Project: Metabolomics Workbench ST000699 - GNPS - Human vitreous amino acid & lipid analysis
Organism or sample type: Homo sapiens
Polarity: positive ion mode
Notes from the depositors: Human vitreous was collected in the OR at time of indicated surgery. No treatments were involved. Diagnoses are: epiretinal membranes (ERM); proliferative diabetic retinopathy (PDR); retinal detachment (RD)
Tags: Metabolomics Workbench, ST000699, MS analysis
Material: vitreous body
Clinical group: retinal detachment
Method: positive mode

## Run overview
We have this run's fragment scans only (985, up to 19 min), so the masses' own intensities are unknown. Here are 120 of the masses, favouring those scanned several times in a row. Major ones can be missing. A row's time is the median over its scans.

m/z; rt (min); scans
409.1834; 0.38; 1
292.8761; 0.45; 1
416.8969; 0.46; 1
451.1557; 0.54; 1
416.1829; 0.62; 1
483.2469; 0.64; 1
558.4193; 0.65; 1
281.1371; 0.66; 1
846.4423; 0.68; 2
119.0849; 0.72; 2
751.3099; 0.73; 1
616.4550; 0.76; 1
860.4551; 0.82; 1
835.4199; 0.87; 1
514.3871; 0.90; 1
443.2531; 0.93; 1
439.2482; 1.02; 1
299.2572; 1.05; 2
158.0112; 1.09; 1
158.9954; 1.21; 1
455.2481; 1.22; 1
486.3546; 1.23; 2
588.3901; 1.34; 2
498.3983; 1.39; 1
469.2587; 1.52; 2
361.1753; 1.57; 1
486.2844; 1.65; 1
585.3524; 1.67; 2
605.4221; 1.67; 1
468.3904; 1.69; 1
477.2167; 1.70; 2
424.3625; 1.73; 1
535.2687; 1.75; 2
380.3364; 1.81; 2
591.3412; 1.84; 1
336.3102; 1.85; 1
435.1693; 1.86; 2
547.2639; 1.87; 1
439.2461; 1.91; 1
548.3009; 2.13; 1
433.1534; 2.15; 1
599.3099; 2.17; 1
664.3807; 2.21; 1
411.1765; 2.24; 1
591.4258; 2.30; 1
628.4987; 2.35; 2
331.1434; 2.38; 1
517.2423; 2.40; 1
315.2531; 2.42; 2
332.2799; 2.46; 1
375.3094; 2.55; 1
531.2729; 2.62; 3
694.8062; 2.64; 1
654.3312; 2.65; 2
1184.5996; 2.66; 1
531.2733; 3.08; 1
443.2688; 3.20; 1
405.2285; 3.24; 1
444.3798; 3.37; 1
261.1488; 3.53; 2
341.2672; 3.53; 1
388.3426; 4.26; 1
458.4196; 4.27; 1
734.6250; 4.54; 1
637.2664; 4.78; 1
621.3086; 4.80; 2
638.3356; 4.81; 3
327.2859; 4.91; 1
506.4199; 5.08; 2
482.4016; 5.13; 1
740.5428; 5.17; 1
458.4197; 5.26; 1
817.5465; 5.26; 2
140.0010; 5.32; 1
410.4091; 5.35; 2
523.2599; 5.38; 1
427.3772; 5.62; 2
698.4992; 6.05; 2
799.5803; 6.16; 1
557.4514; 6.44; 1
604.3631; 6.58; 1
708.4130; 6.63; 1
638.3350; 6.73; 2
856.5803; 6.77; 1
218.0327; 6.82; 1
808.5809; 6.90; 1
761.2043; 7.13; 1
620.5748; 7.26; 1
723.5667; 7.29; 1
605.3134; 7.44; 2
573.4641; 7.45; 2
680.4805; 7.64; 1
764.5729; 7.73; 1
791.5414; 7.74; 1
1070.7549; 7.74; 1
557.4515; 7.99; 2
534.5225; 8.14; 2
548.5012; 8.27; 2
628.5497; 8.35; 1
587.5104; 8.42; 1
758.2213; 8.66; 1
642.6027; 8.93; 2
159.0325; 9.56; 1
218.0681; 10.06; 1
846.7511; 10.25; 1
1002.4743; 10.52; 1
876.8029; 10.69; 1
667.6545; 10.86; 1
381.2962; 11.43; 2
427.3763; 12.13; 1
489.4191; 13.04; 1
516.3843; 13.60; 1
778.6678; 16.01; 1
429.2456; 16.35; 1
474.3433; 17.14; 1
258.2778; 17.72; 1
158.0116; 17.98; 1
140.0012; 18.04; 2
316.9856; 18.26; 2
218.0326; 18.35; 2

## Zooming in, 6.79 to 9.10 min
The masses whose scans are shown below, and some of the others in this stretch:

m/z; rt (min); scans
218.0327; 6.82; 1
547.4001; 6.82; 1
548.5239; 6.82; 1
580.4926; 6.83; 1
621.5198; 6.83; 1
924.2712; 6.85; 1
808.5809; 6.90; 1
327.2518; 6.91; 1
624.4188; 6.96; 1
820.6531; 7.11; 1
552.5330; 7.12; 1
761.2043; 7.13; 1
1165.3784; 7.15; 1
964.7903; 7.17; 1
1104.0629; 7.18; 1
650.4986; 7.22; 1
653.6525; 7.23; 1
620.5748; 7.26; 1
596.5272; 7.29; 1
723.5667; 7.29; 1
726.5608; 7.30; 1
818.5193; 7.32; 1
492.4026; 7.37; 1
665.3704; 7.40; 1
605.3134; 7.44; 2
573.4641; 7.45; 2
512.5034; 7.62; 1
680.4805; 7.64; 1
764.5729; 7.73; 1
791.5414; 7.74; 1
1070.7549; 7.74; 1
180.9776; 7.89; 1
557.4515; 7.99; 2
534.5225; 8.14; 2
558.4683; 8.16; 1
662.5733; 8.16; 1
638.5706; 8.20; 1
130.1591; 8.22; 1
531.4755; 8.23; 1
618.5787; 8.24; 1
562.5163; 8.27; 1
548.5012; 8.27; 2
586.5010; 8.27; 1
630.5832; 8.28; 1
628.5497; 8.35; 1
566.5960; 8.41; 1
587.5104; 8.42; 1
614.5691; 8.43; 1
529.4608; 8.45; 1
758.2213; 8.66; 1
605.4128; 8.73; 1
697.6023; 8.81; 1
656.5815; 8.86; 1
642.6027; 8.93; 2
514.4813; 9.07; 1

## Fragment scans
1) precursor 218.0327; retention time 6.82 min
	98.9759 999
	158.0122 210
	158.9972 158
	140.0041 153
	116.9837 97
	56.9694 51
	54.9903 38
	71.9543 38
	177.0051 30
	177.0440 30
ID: Likely calcium adduct ion: CaC6H12NO5+.

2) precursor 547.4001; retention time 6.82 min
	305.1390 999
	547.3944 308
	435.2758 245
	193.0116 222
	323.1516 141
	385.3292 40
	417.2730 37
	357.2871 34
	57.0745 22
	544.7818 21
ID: Ion C33H55O6+, likely [M+H]+ of C33H54O6; structure open. Likely class: Benzene and substituted derivatives.
Peak assignments:
193.0116 C9H5O5+
305.1390 C17H21O5+
323.1516 C17H23O6+
435.2758 C25H39O6+
547.3944 C33H55O6+ precursor
Possible structures for C33H54O6 [M+H]+ (probability):
trioctyl benzene-1,2,4-tricarboxylate, CCCCCCCCOC(=O)c1ccc(C(=O)OCCCCCCCC)c(C(=O)OCCCCCCCC)c1 (18%)
Tris(2-ethylhexyl)trimellitate, CCCCC(CC)COC(=O)c1ccc(C(=O)OCC(CC)CCCC)c(C(=O)OCC(CC)CCCC)c1 (12%)
tris(6-methylheptyl) benzene-1,2,4-tricarboxylate, CC(C)CCCCCOC(=O)c1ccc(C(=O)OCCCCCC(C)C)c(C(=O)OCCCCCC(C)C)c1 (8%)
trioctan-2-yl benzene-1,2,4-tricarboxylate, CCCCCCC(C)OC(=O)c1ccc(C(=O)OC(C)CCCCCC)c(C(=O)OC(C)CCCCCC)c1 (4%)
none of these (58%)

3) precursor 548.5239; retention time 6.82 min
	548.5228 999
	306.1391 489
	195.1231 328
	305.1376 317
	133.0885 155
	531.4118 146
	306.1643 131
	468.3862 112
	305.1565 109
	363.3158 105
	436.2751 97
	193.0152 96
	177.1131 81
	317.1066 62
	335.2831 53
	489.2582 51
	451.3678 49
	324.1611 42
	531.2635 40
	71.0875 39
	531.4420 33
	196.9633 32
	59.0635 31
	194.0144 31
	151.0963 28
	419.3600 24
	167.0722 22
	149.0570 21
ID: Ion formula probably C32H70NO5+. This scan alone may not settle the call.

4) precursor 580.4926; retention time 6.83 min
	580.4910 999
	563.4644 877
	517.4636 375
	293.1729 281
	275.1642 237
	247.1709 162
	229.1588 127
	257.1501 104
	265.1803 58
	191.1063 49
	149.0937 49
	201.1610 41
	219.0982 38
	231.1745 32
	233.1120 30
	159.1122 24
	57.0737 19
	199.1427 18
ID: Ion C35H66NO5+, likely [M+NH4]+ of C35H62O5; structure open.
Peak assignments:
191.1063 C12H15O2+
229.1588 C16H21O+
247.1709 C16H23O2+
265.1803 C16H25O3+
275.1642 C17H23O3+
293.1729 C17H25O4+
517.4636 C34H61O3+ (CH5NO2 lost)
563.4644 C35H63O5+ (NH3 lost)
580.4910 C35H66NO5+ precursor

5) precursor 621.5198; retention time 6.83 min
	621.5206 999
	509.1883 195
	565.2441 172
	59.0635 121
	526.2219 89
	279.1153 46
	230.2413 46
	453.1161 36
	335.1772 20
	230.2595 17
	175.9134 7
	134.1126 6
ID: The ion is C37H69N2O5+. This ion alone may not settle the call.

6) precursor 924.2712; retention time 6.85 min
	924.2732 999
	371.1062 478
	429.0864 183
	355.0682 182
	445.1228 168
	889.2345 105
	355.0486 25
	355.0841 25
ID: Likely siloxane background ion.

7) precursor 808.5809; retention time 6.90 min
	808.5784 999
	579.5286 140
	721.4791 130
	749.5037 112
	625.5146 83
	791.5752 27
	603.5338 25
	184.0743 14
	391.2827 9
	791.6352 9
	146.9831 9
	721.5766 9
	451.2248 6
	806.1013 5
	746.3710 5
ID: Probably PC 36:2, C44H84NO8P, as [M+Na]+.
Peak assignments:
451.2248 C22H37NaO6P+
721.4791 C39H71NaO8P+ (C5H13N lost)
721.5766 C40H82O8P+ (C4H2NNa lost)
749.5037 C41H75NaO8P+ (C3H9N lost)
808.5784 C44H84NNaO8P+ precursor

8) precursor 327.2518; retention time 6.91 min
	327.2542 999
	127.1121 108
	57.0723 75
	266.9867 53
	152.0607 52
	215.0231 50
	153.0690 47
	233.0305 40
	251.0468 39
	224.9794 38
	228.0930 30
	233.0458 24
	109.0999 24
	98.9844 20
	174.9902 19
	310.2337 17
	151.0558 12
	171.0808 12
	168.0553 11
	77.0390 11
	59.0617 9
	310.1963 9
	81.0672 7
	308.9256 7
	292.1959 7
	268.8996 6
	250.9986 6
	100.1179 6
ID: Low-mass fragments fit 77.0390 C6H5+, 59.0617 C2H7N2+. Formula: undetermined. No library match.

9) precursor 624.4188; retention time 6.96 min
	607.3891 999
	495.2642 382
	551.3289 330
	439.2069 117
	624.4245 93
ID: Ion formula probably C38H59NO4P+.
Peak assignments:
439.2069 C26H32O4P+
495.2642 C30H40O4P+
551.3289 C34H48O4P+ (C4H11N lost)
607.3891 C38H56O4P+ (NH3 lost)
624.4245 C38H59NO4P+ precursor
Possible structures for C38H55O4P [M+NH4]+ (probability):
CC(C)(C)c1ccc(OP(=O)(Oc2ccc(C(C)(C)C)cc2C(C)(C)C)Oc2ccc(C(C)(C)C)cc2C(C)(C)C)cc1 (in silico) (15%)
none of these (85%)

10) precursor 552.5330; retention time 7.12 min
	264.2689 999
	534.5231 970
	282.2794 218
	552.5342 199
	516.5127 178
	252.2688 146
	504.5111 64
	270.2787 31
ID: Lipid: Cer 18:1;O2/17:0 (C35H69NO3, [M+H]+). Double-bond positions are not determined.
Peak assignments:
252.2688 C17H34N+
264.2689 C18H34N+
282.2794 C18H36NO+
504.5111 C34H66NO+ (CH4O2 lost)
516.5127 C35H66NO+ (2 H2O lost)
534.5231 C35H68NO2+ (H2O lost)
552.5342 C35H70NO3+ precursor

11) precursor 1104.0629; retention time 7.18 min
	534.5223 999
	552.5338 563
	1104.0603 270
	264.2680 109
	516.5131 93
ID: Appears at about the same time as scan 10, and the two masses fit one molecule, C35H69NO3, as [M+H]+ there and [2M+H]+ here. So this ion is probably C70H139N2O6+.

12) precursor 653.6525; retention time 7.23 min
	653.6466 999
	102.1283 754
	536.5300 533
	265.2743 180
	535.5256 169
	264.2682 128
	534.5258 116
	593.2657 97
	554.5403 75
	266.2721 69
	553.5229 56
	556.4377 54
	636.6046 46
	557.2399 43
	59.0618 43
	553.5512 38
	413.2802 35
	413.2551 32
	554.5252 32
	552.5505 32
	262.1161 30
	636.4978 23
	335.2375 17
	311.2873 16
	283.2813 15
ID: Low-mass fragments fit 102.1283 C6H16N+, 59.0618 C2H7N2+. Tentative formulas, best first: C41H85N2O3+, score 0.24. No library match.

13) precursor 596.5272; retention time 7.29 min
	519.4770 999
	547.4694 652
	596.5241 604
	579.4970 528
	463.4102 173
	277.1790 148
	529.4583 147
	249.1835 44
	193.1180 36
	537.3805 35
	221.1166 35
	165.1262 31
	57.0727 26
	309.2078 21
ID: Ion formula probably C36H70NO5+.
Peak assignments:
249.1835 C16H25O2+
277.1790 C17H25O3+
463.4102 C30H55O3+
519.4770 C34H63O3+ (C2H7NO2 lost)
529.4583 C35H61O3+
547.4694 C35H63O4+
579.4970 C36H67O5+ (NH3 lost)
596.5241 C36H70NO5+ precursor

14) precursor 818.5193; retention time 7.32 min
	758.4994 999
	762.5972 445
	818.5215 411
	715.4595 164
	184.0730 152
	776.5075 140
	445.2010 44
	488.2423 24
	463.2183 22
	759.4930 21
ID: Neutral losses: C2H2O to 776.5075, C2H4O2 to 758.4994. Formula: undetermined. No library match.

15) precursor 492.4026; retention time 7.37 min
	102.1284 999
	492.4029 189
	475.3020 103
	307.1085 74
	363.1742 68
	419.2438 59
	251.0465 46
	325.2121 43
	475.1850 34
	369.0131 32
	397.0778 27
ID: Low-mass fragments fit 102.1284 C6H16N+. Tentative formulas, best first: C30H54NO4+, score 0.09. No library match.

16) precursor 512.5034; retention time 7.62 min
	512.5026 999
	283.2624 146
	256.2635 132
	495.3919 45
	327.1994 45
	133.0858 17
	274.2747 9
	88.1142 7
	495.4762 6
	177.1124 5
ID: Ion formula probably C32H66NO3+.
Peak assignments:
256.2635 C16H34NO+
274.2747 C16H36NO2+
283.2624 C18H35O2+
495.4762 C32H63O3+ (NH3 lost)
512.5026 C32H66NO3+ precursor

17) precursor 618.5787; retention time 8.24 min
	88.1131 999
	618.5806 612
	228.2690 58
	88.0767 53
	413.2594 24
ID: Tentative formulas, best first: C40H76NO3+, score 0.51. Under C40H76NO3+: fragments: 228.2690 C15H34N+, 88.1131 C5H14N+, 88.0767 C4H10NO+. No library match.

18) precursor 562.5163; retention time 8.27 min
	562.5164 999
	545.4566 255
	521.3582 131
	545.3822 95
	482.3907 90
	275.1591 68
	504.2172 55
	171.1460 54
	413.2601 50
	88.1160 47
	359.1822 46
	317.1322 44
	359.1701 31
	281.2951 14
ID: Ion formula probably C34H69NNaO3+. This ion alone may not settle the call.

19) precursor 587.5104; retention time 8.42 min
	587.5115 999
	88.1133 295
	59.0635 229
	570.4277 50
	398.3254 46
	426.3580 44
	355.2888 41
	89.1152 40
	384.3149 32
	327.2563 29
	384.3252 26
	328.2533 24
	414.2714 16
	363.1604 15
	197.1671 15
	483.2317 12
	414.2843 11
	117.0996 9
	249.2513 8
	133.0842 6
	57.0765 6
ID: Ion formula probably C37H67N2O3+. This ion alone may not settle the call.
Peak assignments:
88.1133 C5H14N+
384.3252 C26H42NO+
587.5115 C37H67N2O3+ precursor

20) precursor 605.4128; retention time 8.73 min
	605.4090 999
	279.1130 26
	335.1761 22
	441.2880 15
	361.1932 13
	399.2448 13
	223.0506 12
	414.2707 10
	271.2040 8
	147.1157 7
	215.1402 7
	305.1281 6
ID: Ion formula probably C39H58O3P+. Likely class: Benzene and substituted derivatives.
Peak assignments:
147.1157 C11H15+
223.0506 C11H12O3P+
279.1130 C15H20O3P+
305.1281 C17H22O3P+
335.1761 C19H28O3P+
361.1932 C21H30O3P+
605.4090 C39H58O3P+ precursor

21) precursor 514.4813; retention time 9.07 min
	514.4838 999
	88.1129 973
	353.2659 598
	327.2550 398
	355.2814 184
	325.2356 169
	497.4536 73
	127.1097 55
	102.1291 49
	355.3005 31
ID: Low-mass fragments fit 102.1291 C6H16N+, 88.1129 C5H14N+. Formula: undetermined. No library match.

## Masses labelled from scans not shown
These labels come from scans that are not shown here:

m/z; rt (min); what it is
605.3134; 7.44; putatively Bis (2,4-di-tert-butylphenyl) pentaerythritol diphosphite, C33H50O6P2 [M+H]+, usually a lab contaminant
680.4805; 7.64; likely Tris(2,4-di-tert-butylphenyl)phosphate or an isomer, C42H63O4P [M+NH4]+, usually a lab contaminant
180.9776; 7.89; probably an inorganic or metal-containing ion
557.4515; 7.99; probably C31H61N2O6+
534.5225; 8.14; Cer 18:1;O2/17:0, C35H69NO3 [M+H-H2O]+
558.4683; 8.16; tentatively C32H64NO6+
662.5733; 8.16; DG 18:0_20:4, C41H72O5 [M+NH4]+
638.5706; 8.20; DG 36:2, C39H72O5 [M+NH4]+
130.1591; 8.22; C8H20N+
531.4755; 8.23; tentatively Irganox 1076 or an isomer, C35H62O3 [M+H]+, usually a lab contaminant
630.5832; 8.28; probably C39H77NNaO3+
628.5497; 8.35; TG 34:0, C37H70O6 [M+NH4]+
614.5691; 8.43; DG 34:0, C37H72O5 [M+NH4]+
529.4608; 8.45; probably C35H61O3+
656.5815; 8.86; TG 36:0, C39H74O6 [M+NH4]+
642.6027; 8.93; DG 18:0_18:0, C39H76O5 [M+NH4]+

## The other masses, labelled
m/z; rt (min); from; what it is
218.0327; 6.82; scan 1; probably a calcium adduct ion
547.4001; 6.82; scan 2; probably C33H54O6 [M+H]+
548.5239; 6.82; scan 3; tentatively C32H70NO5+
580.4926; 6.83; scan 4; probably C35H62O5 [M+NH4]+
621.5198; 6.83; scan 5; probably C37H69N2O5+
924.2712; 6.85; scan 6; probably a siloxane background ion
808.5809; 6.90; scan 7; likely PC 36:2, C44H84NO8P [M+Na]+
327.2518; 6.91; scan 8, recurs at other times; unassigned (perhaps background, or a peak's tail)
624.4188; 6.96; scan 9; tentatively C38H59NO4P+
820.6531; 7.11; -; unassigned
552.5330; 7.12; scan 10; Cer 18:1;O2/17:0, C35H69NO3 [M+H]+
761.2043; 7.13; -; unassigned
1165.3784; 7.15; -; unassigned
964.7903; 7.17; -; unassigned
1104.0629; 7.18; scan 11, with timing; probably [2M+H]+ of the molecule that gives 552.5330 (Cer 18:1;O2/17:0)
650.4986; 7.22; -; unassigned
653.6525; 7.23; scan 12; unassigned
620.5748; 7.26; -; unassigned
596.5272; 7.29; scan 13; tentatively C36H70NO5+
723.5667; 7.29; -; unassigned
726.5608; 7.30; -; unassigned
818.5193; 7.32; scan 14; unassigned
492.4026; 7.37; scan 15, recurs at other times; unassigned (perhaps background, or a peak's tail)
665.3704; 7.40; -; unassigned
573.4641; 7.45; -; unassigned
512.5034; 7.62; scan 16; tentatively C32H66NO3+
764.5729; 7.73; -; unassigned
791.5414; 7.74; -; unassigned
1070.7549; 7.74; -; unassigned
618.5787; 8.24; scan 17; unassigned
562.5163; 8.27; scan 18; tentatively C34H69NNaO3+
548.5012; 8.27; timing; probably [M+NH4]+ of the molecule that gives 531.4755 (tentatively Irganox 1076 or an isomer), usually a lab contaminant
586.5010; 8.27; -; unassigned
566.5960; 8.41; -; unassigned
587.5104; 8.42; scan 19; tentatively C37H67N2O3+
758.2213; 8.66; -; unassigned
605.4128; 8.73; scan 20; tentatively C39H58O3P+
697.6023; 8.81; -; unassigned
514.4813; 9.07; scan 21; unassigned

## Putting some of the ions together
- At 7.12 min, 2 masses probably come from one molecule, Cer 18:1;O2/17:0 (C35H69NO3): 552.5330 [M+H]+ and 1104.0629 [2M+H]+.
- At 8.23 min, 2 masses probably come from one molecule, tentatively Irganox 1076 or an isomer (C35H62O3), usually a lab contaminant: 531.4755 [M+H]+ and 548.5012 [M+NH4]+.